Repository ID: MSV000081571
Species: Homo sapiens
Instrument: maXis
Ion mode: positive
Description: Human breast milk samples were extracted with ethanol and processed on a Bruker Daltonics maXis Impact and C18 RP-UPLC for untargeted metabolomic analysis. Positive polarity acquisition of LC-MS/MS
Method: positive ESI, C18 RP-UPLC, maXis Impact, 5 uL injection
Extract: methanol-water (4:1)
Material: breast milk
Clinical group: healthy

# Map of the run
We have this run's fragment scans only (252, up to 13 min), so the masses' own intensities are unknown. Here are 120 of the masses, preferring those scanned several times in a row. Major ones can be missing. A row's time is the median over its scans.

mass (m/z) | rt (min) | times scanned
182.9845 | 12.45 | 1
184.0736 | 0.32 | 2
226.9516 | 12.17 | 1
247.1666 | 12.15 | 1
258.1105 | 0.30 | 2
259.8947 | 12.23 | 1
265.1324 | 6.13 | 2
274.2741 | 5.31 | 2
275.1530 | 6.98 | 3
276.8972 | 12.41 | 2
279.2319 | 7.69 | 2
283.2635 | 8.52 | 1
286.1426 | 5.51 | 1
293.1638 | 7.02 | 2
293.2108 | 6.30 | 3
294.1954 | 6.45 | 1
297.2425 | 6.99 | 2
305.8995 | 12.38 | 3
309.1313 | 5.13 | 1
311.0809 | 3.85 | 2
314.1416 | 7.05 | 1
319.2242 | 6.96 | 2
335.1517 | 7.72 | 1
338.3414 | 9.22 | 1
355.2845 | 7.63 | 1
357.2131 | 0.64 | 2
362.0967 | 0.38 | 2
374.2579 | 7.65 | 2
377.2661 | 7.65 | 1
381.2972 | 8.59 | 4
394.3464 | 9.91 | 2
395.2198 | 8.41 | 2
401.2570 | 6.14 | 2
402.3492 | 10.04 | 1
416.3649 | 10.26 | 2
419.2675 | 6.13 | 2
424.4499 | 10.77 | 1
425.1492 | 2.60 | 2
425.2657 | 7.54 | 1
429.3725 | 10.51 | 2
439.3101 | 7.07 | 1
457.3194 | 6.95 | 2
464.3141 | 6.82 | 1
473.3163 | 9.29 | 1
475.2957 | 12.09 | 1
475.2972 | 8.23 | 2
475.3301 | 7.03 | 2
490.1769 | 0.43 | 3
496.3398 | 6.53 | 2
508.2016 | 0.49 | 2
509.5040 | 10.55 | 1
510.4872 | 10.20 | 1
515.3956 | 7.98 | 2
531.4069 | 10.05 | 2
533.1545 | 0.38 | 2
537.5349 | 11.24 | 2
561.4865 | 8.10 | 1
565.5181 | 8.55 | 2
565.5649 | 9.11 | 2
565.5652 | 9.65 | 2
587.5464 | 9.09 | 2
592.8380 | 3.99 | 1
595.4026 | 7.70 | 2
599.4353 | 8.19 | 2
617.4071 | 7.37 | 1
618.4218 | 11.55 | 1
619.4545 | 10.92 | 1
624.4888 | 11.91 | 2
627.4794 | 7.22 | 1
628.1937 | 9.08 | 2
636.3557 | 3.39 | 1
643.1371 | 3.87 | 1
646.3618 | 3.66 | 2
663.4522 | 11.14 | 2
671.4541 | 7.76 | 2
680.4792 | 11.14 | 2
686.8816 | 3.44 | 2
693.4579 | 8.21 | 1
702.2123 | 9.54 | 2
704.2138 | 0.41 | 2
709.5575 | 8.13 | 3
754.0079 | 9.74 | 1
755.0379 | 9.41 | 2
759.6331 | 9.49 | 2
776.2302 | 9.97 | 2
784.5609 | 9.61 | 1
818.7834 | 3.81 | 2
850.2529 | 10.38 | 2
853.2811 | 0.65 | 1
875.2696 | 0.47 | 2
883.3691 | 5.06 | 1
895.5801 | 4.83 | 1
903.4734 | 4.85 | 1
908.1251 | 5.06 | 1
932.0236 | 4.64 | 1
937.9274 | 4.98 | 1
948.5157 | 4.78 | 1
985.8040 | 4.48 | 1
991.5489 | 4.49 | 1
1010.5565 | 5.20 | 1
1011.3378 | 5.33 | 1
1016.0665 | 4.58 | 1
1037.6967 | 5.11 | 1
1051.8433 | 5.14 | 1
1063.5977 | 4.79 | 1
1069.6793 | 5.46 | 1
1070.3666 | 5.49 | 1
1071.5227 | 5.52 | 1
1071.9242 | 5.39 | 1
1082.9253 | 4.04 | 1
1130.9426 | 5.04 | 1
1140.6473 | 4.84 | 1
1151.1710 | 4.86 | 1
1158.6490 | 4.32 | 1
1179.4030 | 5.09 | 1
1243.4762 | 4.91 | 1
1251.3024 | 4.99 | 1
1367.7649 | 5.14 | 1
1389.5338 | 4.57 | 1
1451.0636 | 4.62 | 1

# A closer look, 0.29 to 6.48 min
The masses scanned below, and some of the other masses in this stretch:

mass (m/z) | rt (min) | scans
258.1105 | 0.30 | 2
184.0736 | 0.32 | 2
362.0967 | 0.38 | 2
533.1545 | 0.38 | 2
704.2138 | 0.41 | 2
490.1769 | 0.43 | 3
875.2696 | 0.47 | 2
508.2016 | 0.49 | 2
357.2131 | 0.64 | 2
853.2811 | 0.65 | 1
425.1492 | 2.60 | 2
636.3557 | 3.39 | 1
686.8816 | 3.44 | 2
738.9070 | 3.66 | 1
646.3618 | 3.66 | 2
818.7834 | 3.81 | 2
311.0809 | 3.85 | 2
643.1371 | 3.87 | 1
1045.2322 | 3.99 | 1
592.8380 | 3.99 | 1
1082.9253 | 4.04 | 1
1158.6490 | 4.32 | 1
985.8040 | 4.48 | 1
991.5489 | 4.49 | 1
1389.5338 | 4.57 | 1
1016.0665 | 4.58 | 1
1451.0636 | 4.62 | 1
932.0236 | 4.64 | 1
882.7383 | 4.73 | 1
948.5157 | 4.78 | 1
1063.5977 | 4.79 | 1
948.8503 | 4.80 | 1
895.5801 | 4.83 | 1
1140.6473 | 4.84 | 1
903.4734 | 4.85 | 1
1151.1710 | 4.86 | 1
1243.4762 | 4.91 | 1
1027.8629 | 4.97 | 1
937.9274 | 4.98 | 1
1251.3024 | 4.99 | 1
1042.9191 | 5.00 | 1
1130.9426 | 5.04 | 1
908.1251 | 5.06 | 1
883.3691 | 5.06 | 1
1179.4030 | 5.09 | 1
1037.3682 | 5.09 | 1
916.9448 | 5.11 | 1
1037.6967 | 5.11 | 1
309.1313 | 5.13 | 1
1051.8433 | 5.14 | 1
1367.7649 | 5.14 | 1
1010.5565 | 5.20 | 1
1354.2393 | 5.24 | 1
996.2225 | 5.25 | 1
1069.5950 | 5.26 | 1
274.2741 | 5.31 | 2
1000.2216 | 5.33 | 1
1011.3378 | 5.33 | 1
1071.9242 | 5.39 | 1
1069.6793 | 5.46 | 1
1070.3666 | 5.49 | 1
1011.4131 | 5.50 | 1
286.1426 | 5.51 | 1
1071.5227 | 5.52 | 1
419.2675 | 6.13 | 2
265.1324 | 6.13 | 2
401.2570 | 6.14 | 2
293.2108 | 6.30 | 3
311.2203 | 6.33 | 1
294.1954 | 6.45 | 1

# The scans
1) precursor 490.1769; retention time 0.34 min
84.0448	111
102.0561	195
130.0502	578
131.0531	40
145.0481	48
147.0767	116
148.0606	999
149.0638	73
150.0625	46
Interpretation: Reads as magnesium adduct ion (MgC17H30N4O11+).

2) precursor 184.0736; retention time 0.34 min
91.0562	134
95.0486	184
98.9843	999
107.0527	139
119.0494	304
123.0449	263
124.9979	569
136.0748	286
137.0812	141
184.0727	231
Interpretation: [M]+ of C5H15NO4P, probably Phosphocholine, C[N+](C)(C)CCOP(=O)([O-])O. A better scan would help confirm this.
Ranked candidates for C5H14NO4P [M]+: Phosphocholine, C[N+](C)(C)CCOP(=O)([O-])O, p=0.87 | none of these, p=0.13
Fragment ions: m/z 184.0727 precursor | m/z 98.9843 H4O4P+ loss of C5H11N

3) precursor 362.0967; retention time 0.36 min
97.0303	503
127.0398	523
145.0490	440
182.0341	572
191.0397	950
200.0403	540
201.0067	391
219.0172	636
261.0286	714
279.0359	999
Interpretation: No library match. No confident formula. Precursor loses C6H12O6 to 182.0341.

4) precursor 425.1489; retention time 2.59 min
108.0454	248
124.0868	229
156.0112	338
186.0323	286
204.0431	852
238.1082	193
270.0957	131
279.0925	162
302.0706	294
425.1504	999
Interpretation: Tentative composition C18H25N4O6S+.
Ranked candidates for C18H24N4O6S [M+H]+: Cc1cc(C)nc(NS(=O)(=O)c2ccc(NC3OC(C)C(O)C(O)C3O)cc2)n1 (in silico), p=0.15 | none of these, p=0.85
Fragment ions: m/z 425.1504 precursor | m/z 302.0706 C12H16NO6S+ | m/z 279.0925 C14H17NO3S+• | m/z 238.1082 C12H16NO4+ | m/z 204.0431 C6H10N3O3S+ | m/z 186.0323 C6H8N3O2S+ | m/z 156.0112 C6H6NO2S+ | m/z 124.0868 C6H10N3+

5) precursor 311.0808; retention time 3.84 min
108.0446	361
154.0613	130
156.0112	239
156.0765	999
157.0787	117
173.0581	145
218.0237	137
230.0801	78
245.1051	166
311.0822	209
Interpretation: [M+H]+ of C12H14N4O4S, probably Sulfadimethoxine, COc1cc(NS(=O)(=O)c2ccc(N)cc2)nc(OC)n1. Likely class: Benzene and substituted derivatives.
Ranked candidates for C12H14N4O4S [M+H]+: Sulfadimethoxine, COc1cc(NS(=O)(=O)c2ccc(N)cc2)nc(OC)n1, p=0.78 | sulphamoprine, COc1cc(OC)nc(NS(=O)(=O)c2ccc(N)cc2)n1, p=0.09 | Sulfadoxine, COc1ncnc(NS(=O)(=O)c2ccc(N)cc2)c1OC, p=0.05 | none of these, p=0.08
Fragment ions: m/z 311.0822 precursor | m/z 218.0237 C6H8N3O4S+ from *S(=O)(=O)Nc1cc(OC)nc(OC)n1 | m/z 173.0581 C9H7N3O+• | m/z 156.0765 C6H10N3O2+ from *Nc1cc(OC)nc(OC)n1 | m/z 156.0112 C6H6NO2S+ from *S(=O)(=O)c1ccc(N)cc1 | m/z 154.0613 C6H8N3O2+ from *Nc1cc(OC)nc(OC)n1 | m/z 108.0446 C6H6NO+

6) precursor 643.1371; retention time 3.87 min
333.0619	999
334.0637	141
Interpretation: Comes out with scan 5, and together they fit one molecule, C12H14N4O4S, as [M+H]+ there and [2M+Na]+ here. So this ion is probably C24H28N8NaO8S2+.

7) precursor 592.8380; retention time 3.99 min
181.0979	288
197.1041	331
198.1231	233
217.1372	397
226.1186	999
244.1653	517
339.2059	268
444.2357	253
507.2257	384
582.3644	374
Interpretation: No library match. No confident formula.

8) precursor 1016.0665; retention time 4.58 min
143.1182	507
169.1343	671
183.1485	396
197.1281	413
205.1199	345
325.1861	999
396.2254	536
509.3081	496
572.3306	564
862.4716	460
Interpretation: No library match. No confident formula. Small ions: 169.1343 C9H17N2O+, 143.1182 C7H15N2O+.

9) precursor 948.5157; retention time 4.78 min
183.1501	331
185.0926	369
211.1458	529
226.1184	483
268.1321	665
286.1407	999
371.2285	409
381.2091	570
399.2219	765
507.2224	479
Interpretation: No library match. No confident formula.

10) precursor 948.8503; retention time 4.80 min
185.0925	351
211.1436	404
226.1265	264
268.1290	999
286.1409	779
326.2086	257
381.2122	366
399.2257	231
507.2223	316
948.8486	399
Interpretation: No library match. No confident formula.

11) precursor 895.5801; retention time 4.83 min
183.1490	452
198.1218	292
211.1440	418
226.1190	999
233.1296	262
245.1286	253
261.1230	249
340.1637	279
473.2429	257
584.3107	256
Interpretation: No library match. No confident formula.

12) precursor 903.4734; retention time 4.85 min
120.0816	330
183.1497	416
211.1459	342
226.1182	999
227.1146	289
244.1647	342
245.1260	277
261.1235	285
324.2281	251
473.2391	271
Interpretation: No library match. No confident formula. Small ions: 120.0816 C8H10N+.

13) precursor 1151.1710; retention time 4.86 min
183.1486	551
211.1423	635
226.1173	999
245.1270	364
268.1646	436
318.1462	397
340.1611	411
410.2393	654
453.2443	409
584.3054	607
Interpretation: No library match. No confident formula.

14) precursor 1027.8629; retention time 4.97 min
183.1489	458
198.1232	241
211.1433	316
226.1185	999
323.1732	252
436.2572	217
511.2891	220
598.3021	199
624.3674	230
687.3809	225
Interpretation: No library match. No confident formula.

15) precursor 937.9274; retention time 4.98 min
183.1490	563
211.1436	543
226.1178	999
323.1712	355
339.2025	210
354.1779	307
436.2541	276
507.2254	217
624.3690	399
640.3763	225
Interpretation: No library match. No confident formula.

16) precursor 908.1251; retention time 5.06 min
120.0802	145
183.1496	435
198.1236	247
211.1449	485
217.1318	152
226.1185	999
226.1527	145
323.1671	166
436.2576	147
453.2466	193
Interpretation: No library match. No confident formula. Small ions: 120.0802 C8H10N+.

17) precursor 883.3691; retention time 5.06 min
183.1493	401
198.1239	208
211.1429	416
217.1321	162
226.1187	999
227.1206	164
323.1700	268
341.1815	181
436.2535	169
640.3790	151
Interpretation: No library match. No confident formula.

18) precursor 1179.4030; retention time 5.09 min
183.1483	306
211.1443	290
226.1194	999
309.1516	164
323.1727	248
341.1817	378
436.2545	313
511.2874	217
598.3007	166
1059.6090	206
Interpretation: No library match. No confident formula.

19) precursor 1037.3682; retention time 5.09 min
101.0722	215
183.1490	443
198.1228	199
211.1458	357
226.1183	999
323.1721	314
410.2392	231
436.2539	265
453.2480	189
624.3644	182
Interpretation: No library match. No confident formula.

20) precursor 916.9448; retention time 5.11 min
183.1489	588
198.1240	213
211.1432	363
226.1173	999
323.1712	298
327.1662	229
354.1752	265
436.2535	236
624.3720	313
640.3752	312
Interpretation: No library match. No confident formula.

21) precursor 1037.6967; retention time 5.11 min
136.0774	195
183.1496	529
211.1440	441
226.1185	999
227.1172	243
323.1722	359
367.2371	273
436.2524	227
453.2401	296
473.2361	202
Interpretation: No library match. No confident formula.

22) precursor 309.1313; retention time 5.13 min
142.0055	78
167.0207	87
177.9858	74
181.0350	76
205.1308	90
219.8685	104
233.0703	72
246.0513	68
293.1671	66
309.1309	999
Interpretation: Tentative composition C14H22NaO6+. This ion alone may not settle the call.

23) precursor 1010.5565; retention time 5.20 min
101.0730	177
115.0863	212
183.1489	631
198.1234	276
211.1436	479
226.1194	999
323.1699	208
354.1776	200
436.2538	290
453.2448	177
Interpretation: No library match. No confident formula. Small ions: 115.0863 C5H11N2O+.

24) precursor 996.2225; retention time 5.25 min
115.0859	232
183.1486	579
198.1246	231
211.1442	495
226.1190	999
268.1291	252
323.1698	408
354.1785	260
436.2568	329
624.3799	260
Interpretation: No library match. No confident formula. Small ions: 115.0859 C5H11N2O+.

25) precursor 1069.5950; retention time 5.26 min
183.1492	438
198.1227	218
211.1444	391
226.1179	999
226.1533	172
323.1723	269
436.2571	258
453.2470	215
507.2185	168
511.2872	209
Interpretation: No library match. No confident formula.

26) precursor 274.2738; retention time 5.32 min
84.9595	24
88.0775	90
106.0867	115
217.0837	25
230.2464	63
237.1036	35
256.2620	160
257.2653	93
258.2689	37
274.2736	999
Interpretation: Ion C16H36NO2+, likely [M+H]+ of C16H35NO2; structure open.

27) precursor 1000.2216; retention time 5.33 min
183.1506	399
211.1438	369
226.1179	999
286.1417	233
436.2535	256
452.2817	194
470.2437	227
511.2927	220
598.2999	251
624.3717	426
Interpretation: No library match. No confident formula.

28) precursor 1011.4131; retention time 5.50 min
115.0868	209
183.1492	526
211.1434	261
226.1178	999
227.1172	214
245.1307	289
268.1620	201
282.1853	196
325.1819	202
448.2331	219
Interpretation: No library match. No confident formula. Small ions: 115.0868 C5H11N2O+.

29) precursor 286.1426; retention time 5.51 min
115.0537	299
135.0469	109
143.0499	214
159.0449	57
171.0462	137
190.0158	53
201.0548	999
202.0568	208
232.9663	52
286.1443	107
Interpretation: Composition C17H20NO3+; not identified further. Likely class: Benzodioxoles. A better scan would help confirm this.
Fragment ions: m/z 286.1443 precursor | m/z 201.0548 C12H9O3+ loss of C5H11N | m/z 159.0449 C10H7O2+ | m/z 143.0499 C10H7O+ | m/z 115.0537 C9H7+

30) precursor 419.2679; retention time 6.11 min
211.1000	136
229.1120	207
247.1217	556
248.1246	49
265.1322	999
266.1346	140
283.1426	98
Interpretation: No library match. Tentative formulas, best first: C19H39N4O4S+ 0.10.

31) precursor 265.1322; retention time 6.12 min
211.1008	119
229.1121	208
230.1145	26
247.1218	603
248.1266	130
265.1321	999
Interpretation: Tentative composition C17H17N2O+. A better scan would help confirm this.
Fragment ions: m/z 265.1321 precursor | m/z 247.1218 C17H15N2+ loss of H2O

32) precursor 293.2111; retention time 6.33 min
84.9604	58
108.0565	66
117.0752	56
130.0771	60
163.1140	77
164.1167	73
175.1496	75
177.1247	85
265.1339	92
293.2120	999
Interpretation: Tentative composition C18H29O3+. A better scan would help confirm this.

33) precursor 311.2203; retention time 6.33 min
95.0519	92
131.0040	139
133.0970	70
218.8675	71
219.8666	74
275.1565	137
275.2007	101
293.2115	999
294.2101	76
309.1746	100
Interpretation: Tentative composition C18H31O4+. A better scan would help confirm this.
Ranked candidates for C18H30O4 [M+H]+: Plymuthipyranone B, CCCCCCCCCC1CC(=O)C(=C(O)CCC)C(=O)O1, p=0.06 | 5-hydroxy-2-(1-hydroxydodecylidene)cyclohexane-1,3-dione, CCCCCCCCCCCC(O)=C1C(=O)CC(O)CC1=O, p=0.04 | none of these, p=0.90
Fragment ions: m/z 293.2115 C18H29O3+ loss of H2O | m/z 275.2007 C18H27O2+ loss of 2 H2O

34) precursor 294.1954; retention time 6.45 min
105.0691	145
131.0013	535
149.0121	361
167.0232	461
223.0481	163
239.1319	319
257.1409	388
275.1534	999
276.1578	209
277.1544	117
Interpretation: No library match. No confident formula. Small ions: 105.0691 C8H9+.

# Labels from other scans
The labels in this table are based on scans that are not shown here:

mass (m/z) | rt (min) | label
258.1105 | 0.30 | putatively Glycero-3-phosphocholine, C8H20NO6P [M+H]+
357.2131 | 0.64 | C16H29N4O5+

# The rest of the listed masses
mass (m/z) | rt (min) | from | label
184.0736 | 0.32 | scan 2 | likely Phosphocholine, C5H15NO4P [M]+
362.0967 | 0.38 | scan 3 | no label
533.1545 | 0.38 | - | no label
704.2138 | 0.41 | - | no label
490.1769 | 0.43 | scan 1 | probably a magnesium adduct ion
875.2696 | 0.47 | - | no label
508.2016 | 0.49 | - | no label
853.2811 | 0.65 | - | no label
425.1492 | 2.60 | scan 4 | tentatively C18H25N4O6S+
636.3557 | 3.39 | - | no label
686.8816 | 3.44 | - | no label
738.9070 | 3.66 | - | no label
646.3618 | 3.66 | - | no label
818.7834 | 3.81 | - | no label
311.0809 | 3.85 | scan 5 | likely Sulfadimethoxine, C12H14N4O4S [M+H]+, often an added standard
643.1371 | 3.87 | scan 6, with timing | probably [2M+Na]+ of the molecule that gives 311.0809 (likely Sulfadimethoxine), often an added standard
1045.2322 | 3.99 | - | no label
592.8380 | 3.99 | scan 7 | no label
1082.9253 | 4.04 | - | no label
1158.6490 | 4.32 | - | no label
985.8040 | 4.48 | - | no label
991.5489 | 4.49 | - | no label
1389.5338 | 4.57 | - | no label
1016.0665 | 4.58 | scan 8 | no label
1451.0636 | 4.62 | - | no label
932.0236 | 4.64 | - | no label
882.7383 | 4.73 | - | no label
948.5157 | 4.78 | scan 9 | no label
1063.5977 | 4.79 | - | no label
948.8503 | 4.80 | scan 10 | no label
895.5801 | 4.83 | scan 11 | no label
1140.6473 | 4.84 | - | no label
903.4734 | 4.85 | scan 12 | no label
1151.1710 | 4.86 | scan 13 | no label
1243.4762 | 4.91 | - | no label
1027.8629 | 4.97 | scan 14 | no label
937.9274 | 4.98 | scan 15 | no label
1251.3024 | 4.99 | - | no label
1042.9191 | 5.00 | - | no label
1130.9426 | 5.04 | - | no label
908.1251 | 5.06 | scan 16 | no label
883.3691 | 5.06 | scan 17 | no label
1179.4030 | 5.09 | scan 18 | no label
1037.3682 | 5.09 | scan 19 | no label
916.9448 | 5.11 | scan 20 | no label
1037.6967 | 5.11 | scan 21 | no label
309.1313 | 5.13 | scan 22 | tentatively C14H22NaO6+
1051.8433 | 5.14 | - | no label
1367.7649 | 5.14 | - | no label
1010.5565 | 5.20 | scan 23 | no label
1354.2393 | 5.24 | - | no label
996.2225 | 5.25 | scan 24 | no label
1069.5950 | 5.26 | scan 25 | no label
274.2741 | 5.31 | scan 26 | probably C16H35NO2 [M+H]+
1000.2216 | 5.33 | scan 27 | no label
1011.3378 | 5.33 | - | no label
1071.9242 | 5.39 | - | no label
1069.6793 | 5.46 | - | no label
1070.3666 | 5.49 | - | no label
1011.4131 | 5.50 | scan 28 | no label
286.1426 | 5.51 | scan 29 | probably C17H20NO3+
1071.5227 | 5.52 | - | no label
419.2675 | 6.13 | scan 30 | no label
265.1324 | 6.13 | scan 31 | tentatively C17H17N2O+
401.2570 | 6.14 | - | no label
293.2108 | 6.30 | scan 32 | tentatively C18H29O3+
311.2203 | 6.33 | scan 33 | tentatively C18H31O4+
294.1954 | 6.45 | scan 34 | no label

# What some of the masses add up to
- At 3.85 min, 2 masses probably come from one molecule, likely Sulfadimethoxine (C12H14N4O4S), often an added standard: 311.0809 [M+H]+ and 643.1371 [2M+Na]+.